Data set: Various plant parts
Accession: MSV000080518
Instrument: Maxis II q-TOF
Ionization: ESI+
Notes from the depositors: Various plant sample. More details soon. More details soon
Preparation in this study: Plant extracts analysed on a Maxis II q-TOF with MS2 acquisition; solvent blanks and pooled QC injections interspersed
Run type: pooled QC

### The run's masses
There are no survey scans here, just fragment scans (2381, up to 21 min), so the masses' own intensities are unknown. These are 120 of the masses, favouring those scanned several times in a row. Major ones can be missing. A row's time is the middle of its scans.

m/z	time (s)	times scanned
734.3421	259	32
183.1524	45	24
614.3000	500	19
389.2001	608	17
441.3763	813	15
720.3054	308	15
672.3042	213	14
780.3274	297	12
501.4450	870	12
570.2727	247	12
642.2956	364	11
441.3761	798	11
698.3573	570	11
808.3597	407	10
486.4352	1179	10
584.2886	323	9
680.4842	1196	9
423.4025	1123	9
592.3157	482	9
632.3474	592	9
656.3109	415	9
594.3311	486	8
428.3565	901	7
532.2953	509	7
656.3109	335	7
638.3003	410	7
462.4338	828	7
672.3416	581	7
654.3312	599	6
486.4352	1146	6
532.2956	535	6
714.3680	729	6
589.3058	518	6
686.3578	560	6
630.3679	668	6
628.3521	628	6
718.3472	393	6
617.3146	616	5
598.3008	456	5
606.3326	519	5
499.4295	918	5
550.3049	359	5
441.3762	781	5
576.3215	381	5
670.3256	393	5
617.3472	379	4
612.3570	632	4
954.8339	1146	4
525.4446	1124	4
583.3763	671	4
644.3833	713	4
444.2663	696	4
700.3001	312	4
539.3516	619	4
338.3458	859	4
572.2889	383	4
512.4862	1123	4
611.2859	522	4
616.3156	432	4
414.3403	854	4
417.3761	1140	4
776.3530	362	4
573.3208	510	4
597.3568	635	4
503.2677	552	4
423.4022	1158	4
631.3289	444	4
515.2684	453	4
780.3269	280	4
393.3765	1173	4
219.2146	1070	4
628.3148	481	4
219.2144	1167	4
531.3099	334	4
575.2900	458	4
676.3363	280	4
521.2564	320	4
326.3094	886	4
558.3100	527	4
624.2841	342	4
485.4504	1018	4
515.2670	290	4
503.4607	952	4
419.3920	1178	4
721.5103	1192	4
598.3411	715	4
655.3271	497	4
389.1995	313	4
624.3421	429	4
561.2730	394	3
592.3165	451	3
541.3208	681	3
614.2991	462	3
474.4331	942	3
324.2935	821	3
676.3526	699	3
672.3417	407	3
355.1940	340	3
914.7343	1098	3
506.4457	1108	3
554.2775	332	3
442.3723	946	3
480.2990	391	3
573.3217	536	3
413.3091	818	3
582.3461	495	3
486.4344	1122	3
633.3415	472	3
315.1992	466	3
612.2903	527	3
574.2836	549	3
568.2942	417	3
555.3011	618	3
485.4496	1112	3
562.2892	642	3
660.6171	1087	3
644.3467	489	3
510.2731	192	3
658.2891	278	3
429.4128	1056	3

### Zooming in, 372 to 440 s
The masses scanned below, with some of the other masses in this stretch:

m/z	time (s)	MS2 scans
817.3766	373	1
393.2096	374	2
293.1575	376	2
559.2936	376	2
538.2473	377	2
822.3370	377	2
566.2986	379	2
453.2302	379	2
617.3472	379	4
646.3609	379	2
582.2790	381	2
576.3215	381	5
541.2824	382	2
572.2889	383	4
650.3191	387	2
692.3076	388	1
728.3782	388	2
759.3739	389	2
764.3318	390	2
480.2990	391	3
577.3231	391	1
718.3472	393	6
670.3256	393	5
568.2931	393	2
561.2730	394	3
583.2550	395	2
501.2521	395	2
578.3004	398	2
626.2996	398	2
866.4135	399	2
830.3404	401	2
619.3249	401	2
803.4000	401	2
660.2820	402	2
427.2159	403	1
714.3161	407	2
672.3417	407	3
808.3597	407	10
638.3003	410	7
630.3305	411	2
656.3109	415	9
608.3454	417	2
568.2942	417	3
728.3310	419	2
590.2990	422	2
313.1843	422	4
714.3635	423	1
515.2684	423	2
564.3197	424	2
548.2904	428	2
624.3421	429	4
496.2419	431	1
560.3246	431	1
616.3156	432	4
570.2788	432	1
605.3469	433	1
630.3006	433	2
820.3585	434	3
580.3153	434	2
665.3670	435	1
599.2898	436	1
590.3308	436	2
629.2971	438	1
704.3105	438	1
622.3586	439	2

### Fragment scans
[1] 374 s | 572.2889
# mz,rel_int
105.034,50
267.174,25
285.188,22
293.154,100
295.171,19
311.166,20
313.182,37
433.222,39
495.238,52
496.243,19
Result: Composition C31H42NO9+; not identified further. (p = 1.00).
Peak formulas, by exact mass: 495.238 C29H35O7+ (loss of C2H7NO2); 433.222 C24H33O7+ (loss of C7H9NO2); 295.171 C20H23O2+; 293.154 C20H21O2+; 267.174 C19H23O+; 105.034 C7H5O+

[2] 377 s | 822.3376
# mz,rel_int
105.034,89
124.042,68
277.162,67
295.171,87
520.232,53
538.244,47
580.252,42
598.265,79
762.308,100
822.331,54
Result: C43H52NO15+; most likely C43H51NO15 as [M+H]+. No structure assigned. (p = 0.99).
Peak formulas, by exact mass: 822.331 precursor; 762.308 C41H48NO13+ (loss of C2H4O2); 580.252 C32H38NO9+; 295.171 C20H23O2+; 277.162 C13H25O6+; 105.034 C7H5O+

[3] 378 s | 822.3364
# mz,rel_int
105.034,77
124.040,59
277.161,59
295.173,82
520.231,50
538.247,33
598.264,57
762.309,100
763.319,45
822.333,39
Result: C43H52NO15+; most likely C43H51NO15 as [M+H]+. No structure assigned. (p = 0.99).
Peak formulas, by exact mass: 822.333 precursor; 762.309 C41H48NO13+ (loss of C2H4O2); 520.231 C30H34NO7+; 295.173 C13H27O7+; 277.161 C20H21O+; 124.040 C6H6NO2+; 105.034 C7H5O+

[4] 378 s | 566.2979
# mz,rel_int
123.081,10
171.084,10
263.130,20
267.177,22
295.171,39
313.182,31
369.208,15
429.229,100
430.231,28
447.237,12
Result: Composition C29H44NO10+; not identified further. (p = 1.00). Likely class: Prenol lipids.
Peak formulas, by exact mass: 447.237 C25H35O7+ (loss of C4H9NO3); 429.229 C25H33O6+ (loss of C4H11NO4); 267.177 C12H27O6+; 123.081 C8H11O+

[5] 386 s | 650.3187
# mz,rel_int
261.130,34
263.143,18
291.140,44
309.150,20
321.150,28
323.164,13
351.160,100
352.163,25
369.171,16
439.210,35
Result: C33H48NO12+; most likely C33H44O12 as [M+NH4]+. No structure assigned. (p = 0.99).
Peak formulas, by exact mass: 439.210 C26H31O6+; 323.164 C21H23O3+; 321.150 C21H21O3+; 309.150 C20H21O3+; 263.143 C19H19O+

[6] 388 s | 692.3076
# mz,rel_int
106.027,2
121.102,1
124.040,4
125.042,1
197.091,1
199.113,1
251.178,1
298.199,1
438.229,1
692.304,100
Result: Tentative composition C36H47NNaO11+. This ion alone may not settle the call. (p = 0.81).
Peak formulas, by exact mass: 199.113 C14H15O+; 197.091 C12H14NaO+; 124.040 C6H6NO2+; 121.102 C9H13+

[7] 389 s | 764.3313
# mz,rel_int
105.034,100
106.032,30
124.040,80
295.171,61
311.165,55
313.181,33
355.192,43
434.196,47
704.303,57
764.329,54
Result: Tentative composition C41H50NO13+. (p = 0.75).
Peak formulas, by exact mass: 764.329 precursor; 704.303 C39H46NO11+ (loss of C2H4O2); 313.181 C20H25O3+; 311.165 C20H23O3+; 295.171 C20H23O2+; 124.040 C6H6NO2+; 105.034 C7H5O+

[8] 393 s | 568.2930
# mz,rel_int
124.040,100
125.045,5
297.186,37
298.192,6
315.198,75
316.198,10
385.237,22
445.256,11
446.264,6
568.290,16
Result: C32H42NO8+; most likely C32H41NO8 as [M+H]+. No structure assigned. (p = 0.75).
Peak formulas, by exact mass: 568.290 precursor; 445.256 C26H37O6+ (loss of C6H5NO2); 385.237 C24H33O4+ (loss of C8H9NO4); 297.186 C20H25O2+; 124.040 C6H6NO2+
Structure candidates for C32H41NO8 [M+H]+, most likely first: CC(=O)OC1(C)C(OC(=O)C(C)C)C(OC(=O)c2cccnc2)C2(C)C(C)=CCCC2C1(C)CCC1=CC(=O)OC1 (in silico): 0.10; CCCC(=O)OC1C(C)CC2(OC(C)=O)C(=O)C(C)=CC3C(CCC4(CO4)C(OC(=O)c4cccnc4)C12)C3(C)C (in silico): 0.05; none of these: 0.85

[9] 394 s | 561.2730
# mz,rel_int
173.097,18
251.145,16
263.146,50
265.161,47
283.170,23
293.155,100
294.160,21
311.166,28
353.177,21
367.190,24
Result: C30H41O10+; most likely C30H40O10 as [M+H]+. No structure assigned. This ion alone may not settle the call. (p = 0.89).
Peak formulas, by exact mass: 367.190 C23H27O4+ (loss of C7H14O6); 293.155 C20H21O2+; 283.170 C19H23O2+; 265.161 C19H21O+; 263.146 C12H23O6+; 251.145 C18H19O+; 173.097 C12H13O+

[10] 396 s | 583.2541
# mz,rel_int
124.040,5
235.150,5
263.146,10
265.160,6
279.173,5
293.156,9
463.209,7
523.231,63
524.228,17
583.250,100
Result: Comes out with scan 9, and the two masses fit one molecule, C30H40O10, as [M+H]+ there and [M+Na]+ here. The ion is then C30H40NaO10+.
Peak formulas, by exact mass: 583.250 precursor; 265.160 C19H21O+; 263.146 C12H23O6+; 235.150 C18H19+

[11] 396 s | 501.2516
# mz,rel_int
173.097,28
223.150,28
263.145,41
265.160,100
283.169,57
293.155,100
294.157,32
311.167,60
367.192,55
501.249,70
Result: Composition C28H37O8+; not identified further. (p = 0.91).
Peak formulas, by exact mass: 501.249 precursor; 367.192 C23H27O4+ (loss of C5H10O4); 293.155 C20H21O2+; 283.169 C19H23O2+; 265.160 C19H21O+; 263.145 C19H19O+; 223.150 C17H19+; 173.097 C12H13O+

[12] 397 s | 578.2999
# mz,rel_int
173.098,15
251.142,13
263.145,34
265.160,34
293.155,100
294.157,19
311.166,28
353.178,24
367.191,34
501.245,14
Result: Appears at about the same time as scan 9, and together they fit one molecule, C30H40O10, as [M+H]+ there and [M+NH4]+ here. So this ion is probably C30H44NO10+.
Peak formulas, by exact mass: 501.245 C28H37O8+ (loss of C2H7NO2); 367.191 C23H27O4+; 293.155 C20H21O2+; 265.160 C19H21O+; 263.145 C19H19O+; 251.142 C18H19O+

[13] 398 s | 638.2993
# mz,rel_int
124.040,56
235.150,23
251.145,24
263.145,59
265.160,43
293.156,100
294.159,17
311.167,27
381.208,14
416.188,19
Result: C35H44NO10+; most likely C35H43NO10 as [M+H]+. No structure assigned. (p = 0.78).
Peak formulas, by exact mass: 265.160 C19H21O+; 263.145 C19H19O+; 251.145 C18H19O+; 235.150 C18H19+; 124.040 C6H6NO2+
Structure candidates for C35H43NO10 [M+H]+, most likely first: C=C(C)C1C=CC(OC(=O)c2cccnc2)C23COC(C)(C(=O)C4(OC(C)=O)CC(C)C(OC(=O)CC)C4C2OC(=O)CCC)C13: 0.10; C=C(C)C1C=CC(OC(=O)c2ccccn2)C23COC(C)(C(=O)C4(OC(C)=O)CC(C)C(OC(=O)CC)C4C2OC(=O)CCC)C13: 0.05; C=C(C)C1C=CC(OC(=O)c2cccnc2)C23COC(C)(C(=O)C4(OC(C)=O)CC(C)C(OC(=O)CCC)C4C2OC(=O)CC)C13: 0.05; C=C(C)C1C=CC(OC(=O)c2ccccn2)C23COC(C)(C(=O)C4(OC(C)=O)CC(C)C(OC(=O)CCC)C4C2OC(=O)CC)C13: 0.04; none of these: 0.76

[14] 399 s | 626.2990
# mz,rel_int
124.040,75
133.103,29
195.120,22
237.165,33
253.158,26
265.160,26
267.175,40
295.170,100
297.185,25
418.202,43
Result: Tentative composition C34H44NO10+. (p = 0.75).
Peak formulas, by exact mass: 297.185 C20H25O2+; 295.170 C20H23O2+; 267.175 C19H23O+; 265.160 C19H21O+; 253.158 C18H21O+; 237.165 C18H21+; 195.120 C8H19O5+; 124.040 C6H6NO2+

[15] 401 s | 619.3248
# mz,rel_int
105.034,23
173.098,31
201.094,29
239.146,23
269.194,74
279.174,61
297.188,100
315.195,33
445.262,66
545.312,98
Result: Composition C32H47N2O10+; not identified further. This ion alone may not settle the call. (p = 0.93).
Peak formulas, by exact mass: 315.195 C20H27O3+; 279.174 C20H23O+; 239.146 C10H23O6+; 105.034 C7H5O+

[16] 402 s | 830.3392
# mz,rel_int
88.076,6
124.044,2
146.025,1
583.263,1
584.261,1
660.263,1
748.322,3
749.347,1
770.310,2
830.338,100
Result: C43H53NNaO14+; most likely C43H53NO14 as [M+Na]+. No structure assigned. A better scan would help confirm this. (p = 0.84).
Peak formulas, by exact mass: 830.338 precursor; 770.310 C41H49NNaO12+ (loss of C2H4O2); 749.347 C42H53O12+ (loss of CNNaO2); 88.076 C4H10NO+
Structure candidates for C43H53NO14 [M+Na]+, most likely first: Jatrophane 3, C=C1C(OC(=O)C(C)C)C(O)C(OC(=O)c2cccnc2)C(C)(C)C=CC(C)C(OC(C)=O)C2(O)CC(C)(OC(C)=O)C(OC(=O)c3ccccc3)C2C1OC(C)=O: 0.35; none of these: 0.65

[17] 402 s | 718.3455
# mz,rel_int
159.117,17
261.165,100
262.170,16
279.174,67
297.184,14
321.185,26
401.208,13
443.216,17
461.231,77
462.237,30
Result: Composition C37H52NO13+; not identified further. (p = 0.97). Likely class: Prenol lipids.
Peak formulas, by exact mass: 461.231 C29H33O5+; 401.208 C27H29O3+; 321.185 C22H25O2+; 297.184 C20H25O2+; 279.174 C20H23O+; 261.165 C20H21+; 159.117 C12H15+

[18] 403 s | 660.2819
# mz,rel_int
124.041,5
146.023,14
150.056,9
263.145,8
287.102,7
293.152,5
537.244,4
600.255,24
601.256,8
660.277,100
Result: C35H43NNaO10+; most likely C35H43NO10 as [M+Na]+. No structure assigned. A better scan would help confirm this. (p = 0.81).
Peak formulas, by exact mass: 660.277 precursor; 600.255 C33H39NNaO8+ (loss of C2H4O2); 287.102 C18H16NaO2+; 263.145 C19H19O+; 150.056 C8H8NO2+; 124.041 C6H6NO2+
Structure candidates for C35H43NO10 [M+Na]+, most likely first: C=C(C)C1C=CC(OC(=O)c2ccccn2)C23COC(C)(C(=O)C4(OC(C)=O)CC(C)C(OC(=O)CCC)C4C2OC(=O)CC)C13: 0.08; C=C(C)C1C=CC(OC(=O)c2ccccn2)C23COC(C)(C(=O)C4(OC(C)=O)CC(C)C(OC(=O)CC)C4C2OC(=O)CCC)C13: 0.07; none of these: 0.85

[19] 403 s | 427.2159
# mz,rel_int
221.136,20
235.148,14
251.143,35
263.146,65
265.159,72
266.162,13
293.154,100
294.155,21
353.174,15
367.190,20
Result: Probably not a sample metabolite as such: calcium adduct ion, CaC17H39O9+. (p = 0.72)

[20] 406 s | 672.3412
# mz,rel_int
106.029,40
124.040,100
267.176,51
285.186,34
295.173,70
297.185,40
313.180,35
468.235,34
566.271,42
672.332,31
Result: C36H50NO11+; most likely C36H49NO11 as [M+H]+. No structure assigned. (p = 0.91).
Peak formulas, by exact mass: 672.332 precursor; 566.271 C32H40NO8+ (loss of C4H10O3); 468.235 C27H34NO6+; 313.180 C20H25O3+; 297.185 C20H25O2+; 295.173 C13H27O7+; 285.186 C19H25O2+; 267.176 C19H23O+; 124.040 C6H6NO2+; 106.029 C6H4NO+

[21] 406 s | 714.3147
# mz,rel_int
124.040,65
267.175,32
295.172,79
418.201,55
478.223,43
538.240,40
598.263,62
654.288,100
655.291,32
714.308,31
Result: C37H48NO13+; most likely C37H47NO13 as [M+H]+. No structure assigned. (p = 0.94).
Peak formulas, by exact mass: 714.308 precursor; 654.288 C35H44NO11+ (loss of C2H4O2); 598.263 C32H40NO10+ (loss of C5H8O3); 538.240 C30H36NO8+ (loss of C7H12O5); 267.175 C19H23O+; 124.040 C6H6NO2+

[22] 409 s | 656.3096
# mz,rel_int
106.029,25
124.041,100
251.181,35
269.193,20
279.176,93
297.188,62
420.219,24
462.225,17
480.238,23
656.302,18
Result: C35H46NO11+; most likely C35H45NO11 as [M+H]+. No structure assigned. (p = 0.79).
Peak formulas, by exact mass: 656.302 precursor; 462.225 C28H32NO5+ (loss of C7H14O6); 297.188 C13H29O7+; 269.193 C19H25O+; 251.181 C19H23+; 124.041 C6H6NO2+; 106.029 C6H4NO+
Structure candidates for C35H45NO11 [M+H]+, most likely first: C=C1CC(OC(C)=O)C(OC(=O)c2cccnc2)C(C)(C)C=CC(C)C(=O)C2(OC(C)=O)CC(C)C(OC(=O)CC)C2C1OC(C)=O: 0.23; none of these: 0.77

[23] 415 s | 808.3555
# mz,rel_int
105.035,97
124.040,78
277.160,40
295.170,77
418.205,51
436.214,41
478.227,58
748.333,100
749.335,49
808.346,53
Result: [M+H]+ of C43H53NO14; a weak lead is Jatrophane 3, C=C1C(OC(=O)C(C)C)C(O)C(OC(=O)c2cccnc2)C(C)(C)C=CC(C)C(OC(C)=O)C2(O)CC(C)(OC(C)=O)C(OC(=O)c3ccccc3)C2C1OC(C)=O or something close to it. (p = 0.50).
Peak formulas, by exact mass: 808.346 precursor; 748.333 C41H50NO12+ (loss of C2H4O2); 478.227 C21H36NO11+; 295.170 C20H23O2+; 277.160 C20H21O+; 124.040 C6H6NO2+; 105.035 C7H5O+
Structure candidates for C43H53NO14 [M+H]+, most likely first: Jatrophane 3, C=C1C(OC(=O)C(C)C)C(O)C(OC(=O)c2cccnc2)C(C)(C)C=CC(C)C(OC(C)=O)C2(O)CC(C)(OC(C)=O)C(OC(=O)c3ccccc3)C2C1OC(C)=O: 0.10; none of these: 0.90

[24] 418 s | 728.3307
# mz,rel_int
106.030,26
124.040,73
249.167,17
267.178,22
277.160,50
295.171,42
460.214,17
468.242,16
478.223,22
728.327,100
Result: Tentative composition C38H50NO13+. (p = 0.67).
Peak formulas, by exact mass: 728.327 precursor; 277.160 C20H21O+; 267.178 C12H27O6+; 249.167 C12H25O5+; 124.040 C6H6NO2+; 106.030 C6H4NO+

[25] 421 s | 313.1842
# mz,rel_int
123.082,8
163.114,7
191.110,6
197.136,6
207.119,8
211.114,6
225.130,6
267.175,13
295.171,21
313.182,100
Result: Tentative composition C13H29O8+. May be an in-source fragment.

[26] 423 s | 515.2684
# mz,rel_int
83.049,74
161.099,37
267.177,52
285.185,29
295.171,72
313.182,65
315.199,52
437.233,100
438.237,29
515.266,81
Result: Tentative composition C29H39O8+. A better scan would help confirm this. (p = 0.78).
Peak formulas, by exact mass: 515.266 precursor; 437.233 C27H33O5+ (loss of C2H6O3); 285.185 C19H25O2+; 83.049 C5H7O+

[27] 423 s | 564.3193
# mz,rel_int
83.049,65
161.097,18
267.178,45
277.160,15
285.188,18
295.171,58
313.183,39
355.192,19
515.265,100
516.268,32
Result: C30H46NO9+; most likely C30H42O9 as [M+NH4]+. No structure assigned. (p = 0.99).
Peak formulas, by exact mass: 515.265 C29H39O8+; 295.171 C20H23O2+; 285.188 C19H25O2+; 277.160 C20H21O+; 267.178 C12H27O6+; 161.097 C11H13O+; 83.049 C5H7O+
Structure candidates for C30H42O9 [M+NH4]+, most likely first: CC=C(C)C(=O)OC1C(C)=CC23OC2(CC(C)C3OC(C)=O)C(=O)C(C)C(OC(C)=O)C2C(C1OC)C2(C)C: 0.12; CC=C(C)C(=O)OC1C(C)C(=O)C23CC(C)C(OC(C)=O)C2(C=C(C)C(OC(C)=O)C(OC)C2C1C2(C)C)O3 (in silico): 0.05; none of these: 0.83

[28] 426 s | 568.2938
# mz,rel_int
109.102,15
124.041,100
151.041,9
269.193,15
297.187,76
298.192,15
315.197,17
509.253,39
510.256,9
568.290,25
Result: C32H42NO8+; most likely C32H41NO8 as [M+H]+. No structure assigned. (p = 0.71).
Peak formulas, by exact mass: 568.290 precursor; 509.253 C30H37O7+ (loss of C2H5NO); 109.102 C8H13+

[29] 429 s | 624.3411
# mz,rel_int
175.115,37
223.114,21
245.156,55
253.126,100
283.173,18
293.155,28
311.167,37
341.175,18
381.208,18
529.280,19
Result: Tentative composition C32H50NO11+. A better scan would help confirm this. (p = 0.87).
Peak formulas, by exact mass: 529.280 C30H41O8+; 381.208 C17H33O9+; 341.175 C21H25O4+; 293.155 C20H21O2+; 283.173 C12H27O7+; 253.126 C10H21O7+; 245.156 C16H21O2+

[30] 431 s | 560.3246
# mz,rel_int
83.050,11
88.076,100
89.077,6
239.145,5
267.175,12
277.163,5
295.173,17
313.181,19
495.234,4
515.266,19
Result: Precursor loses C2H7N to 515.266. Low-mass fragments fit 88.076 C4H10NO+. Formula candidates: C28H50NO8S+ 0.12.

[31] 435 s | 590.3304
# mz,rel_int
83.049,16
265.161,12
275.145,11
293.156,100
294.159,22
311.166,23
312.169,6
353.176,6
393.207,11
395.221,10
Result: Composition C32H48NO9+; not identified further. (p = 0.94).
Peak formulas, by exact mass: 395.221 C25H31O4+ (loss of C7H17NO5); 393.207 C18H33O9+ (loss of C14H15N); 353.176 C22H25O4+; 265.161 C19H21O+; 83.049 C5H7O+

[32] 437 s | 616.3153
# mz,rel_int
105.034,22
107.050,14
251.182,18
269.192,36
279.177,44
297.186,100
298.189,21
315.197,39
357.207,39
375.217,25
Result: C33H46NO10+; most likely C33H42O10 as [M+NH4]+. No structure assigned. (p = 0.91).
Peak formulas, by exact mass: 375.217 C22H31O5+; 315.197 C20H27O3+; 297.186 C20H25O2+; 269.192 C19H25O+; 251.182 C19H23+; 107.050 C7H7O+; 105.034 C7H5O+

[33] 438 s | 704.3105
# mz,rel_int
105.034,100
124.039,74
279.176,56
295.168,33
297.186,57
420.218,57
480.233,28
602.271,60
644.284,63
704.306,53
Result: C39H46NO11+; most likely C39H45NO11 as [M+H]+. No structure assigned. (p = 0.81).
Peak formulas, by exact mass: 704.306 precursor; 644.284 C37H42NO9+ (loss of C2H4O2); 602.271 C35H40NO8+ (loss of C4H6O3); 480.233 C28H34NO6+; 297.186 C20H25O2+; 295.168 C20H23O2+; 279.176 C20H23O+; 124.039 C6H6NO2+; 105.034 C7H5O+

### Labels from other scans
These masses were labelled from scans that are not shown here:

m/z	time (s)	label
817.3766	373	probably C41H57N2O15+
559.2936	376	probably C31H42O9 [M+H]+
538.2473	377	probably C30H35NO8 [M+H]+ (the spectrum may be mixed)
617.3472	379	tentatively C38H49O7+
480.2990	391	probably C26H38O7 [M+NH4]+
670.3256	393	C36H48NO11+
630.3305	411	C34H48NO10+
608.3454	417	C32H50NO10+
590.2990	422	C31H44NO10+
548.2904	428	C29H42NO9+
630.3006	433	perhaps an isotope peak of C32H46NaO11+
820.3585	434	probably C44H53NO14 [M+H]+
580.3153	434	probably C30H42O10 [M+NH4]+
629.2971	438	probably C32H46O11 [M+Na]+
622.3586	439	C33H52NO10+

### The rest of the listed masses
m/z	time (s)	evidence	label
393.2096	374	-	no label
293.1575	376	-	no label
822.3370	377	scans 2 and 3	probably C43H51NO15 [M+H]+
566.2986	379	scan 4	C29H44NO10+
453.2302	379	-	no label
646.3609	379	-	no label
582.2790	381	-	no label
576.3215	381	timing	probably [M+NH4]+ of the molecule that gives 559.2936 (C31H42O9)
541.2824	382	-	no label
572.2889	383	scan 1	C31H42NO9+
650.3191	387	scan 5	probably C33H44O12 [M+NH4]+
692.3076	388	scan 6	tentatively C36H47NNaO11+
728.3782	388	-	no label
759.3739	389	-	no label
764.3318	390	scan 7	tentatively C41H50NO13+
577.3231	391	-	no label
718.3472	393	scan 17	C37H52NO13+
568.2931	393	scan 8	probably C32H41NO8 [M+H]+
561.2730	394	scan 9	probably C30H40O10 [M+H]+
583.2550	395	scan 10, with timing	probably [M+Na]+ of the molecule that gives 561.2730 (C30H40O10)
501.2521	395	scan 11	C28H37O8+
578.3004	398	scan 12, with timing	probably [M+NH4]+ of the molecule that gives 561.2730 (C30H40O10)
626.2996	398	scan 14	tentatively C34H44NO10+
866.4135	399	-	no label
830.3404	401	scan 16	probably C43H53NO14 [M+Na]+
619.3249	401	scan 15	probably C32H47N2O10+
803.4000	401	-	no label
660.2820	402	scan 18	probably C35H43NO10 [M+Na]+
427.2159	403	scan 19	probably a calcium adduct ion
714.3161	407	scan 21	probably C37H47NO13 [M+H]+
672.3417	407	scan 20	probably C36H49NO11 [M+H]+
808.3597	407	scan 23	tentatively Jatrophane 3 or an isomer, C43H53NO14 [M+H]+
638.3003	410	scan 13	probably C35H43NO10 [M+H]+
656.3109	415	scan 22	probably C35H45NO11 [M+H]+
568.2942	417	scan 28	probably C32H41NO8 [M+H]+
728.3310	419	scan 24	tentatively C38H50NO13+
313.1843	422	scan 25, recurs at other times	tentatively C13H29O8+ (perhaps background, or a peak's tail)
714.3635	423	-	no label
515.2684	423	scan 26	tentatively C29H39O8+
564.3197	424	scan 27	probably C30H42O9 [M+NH4]+
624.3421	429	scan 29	tentatively C32H50NO11+
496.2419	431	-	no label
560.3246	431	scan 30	no label
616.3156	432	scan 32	probably C33H42O10 [M+NH4]+
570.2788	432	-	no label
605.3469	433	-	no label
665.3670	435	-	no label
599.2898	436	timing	probably [M+H]+ of the molecule that gives 616.3156 (C33H42O10)
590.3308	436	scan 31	C32H48NO9+
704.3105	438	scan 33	probably C39H45NO11 [M+H]+

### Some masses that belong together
- At 376 s, 2 masses probably come from one molecule, C31H42O9: 559.2936 [M+H]+ and 576.3215 [M+NH4]+.
- At 394 s, 3 masses probably come from one molecule, C30H40O10: 561.2730 [M+H]+, 583.2550 [M+Na]+ and 578.3004 [M+NH4]+.
- At 432 s, 2 masses probably come from one molecule, C33H42O10: 616.3156 [M+NH4]+ and 599.2898 [M+H]+.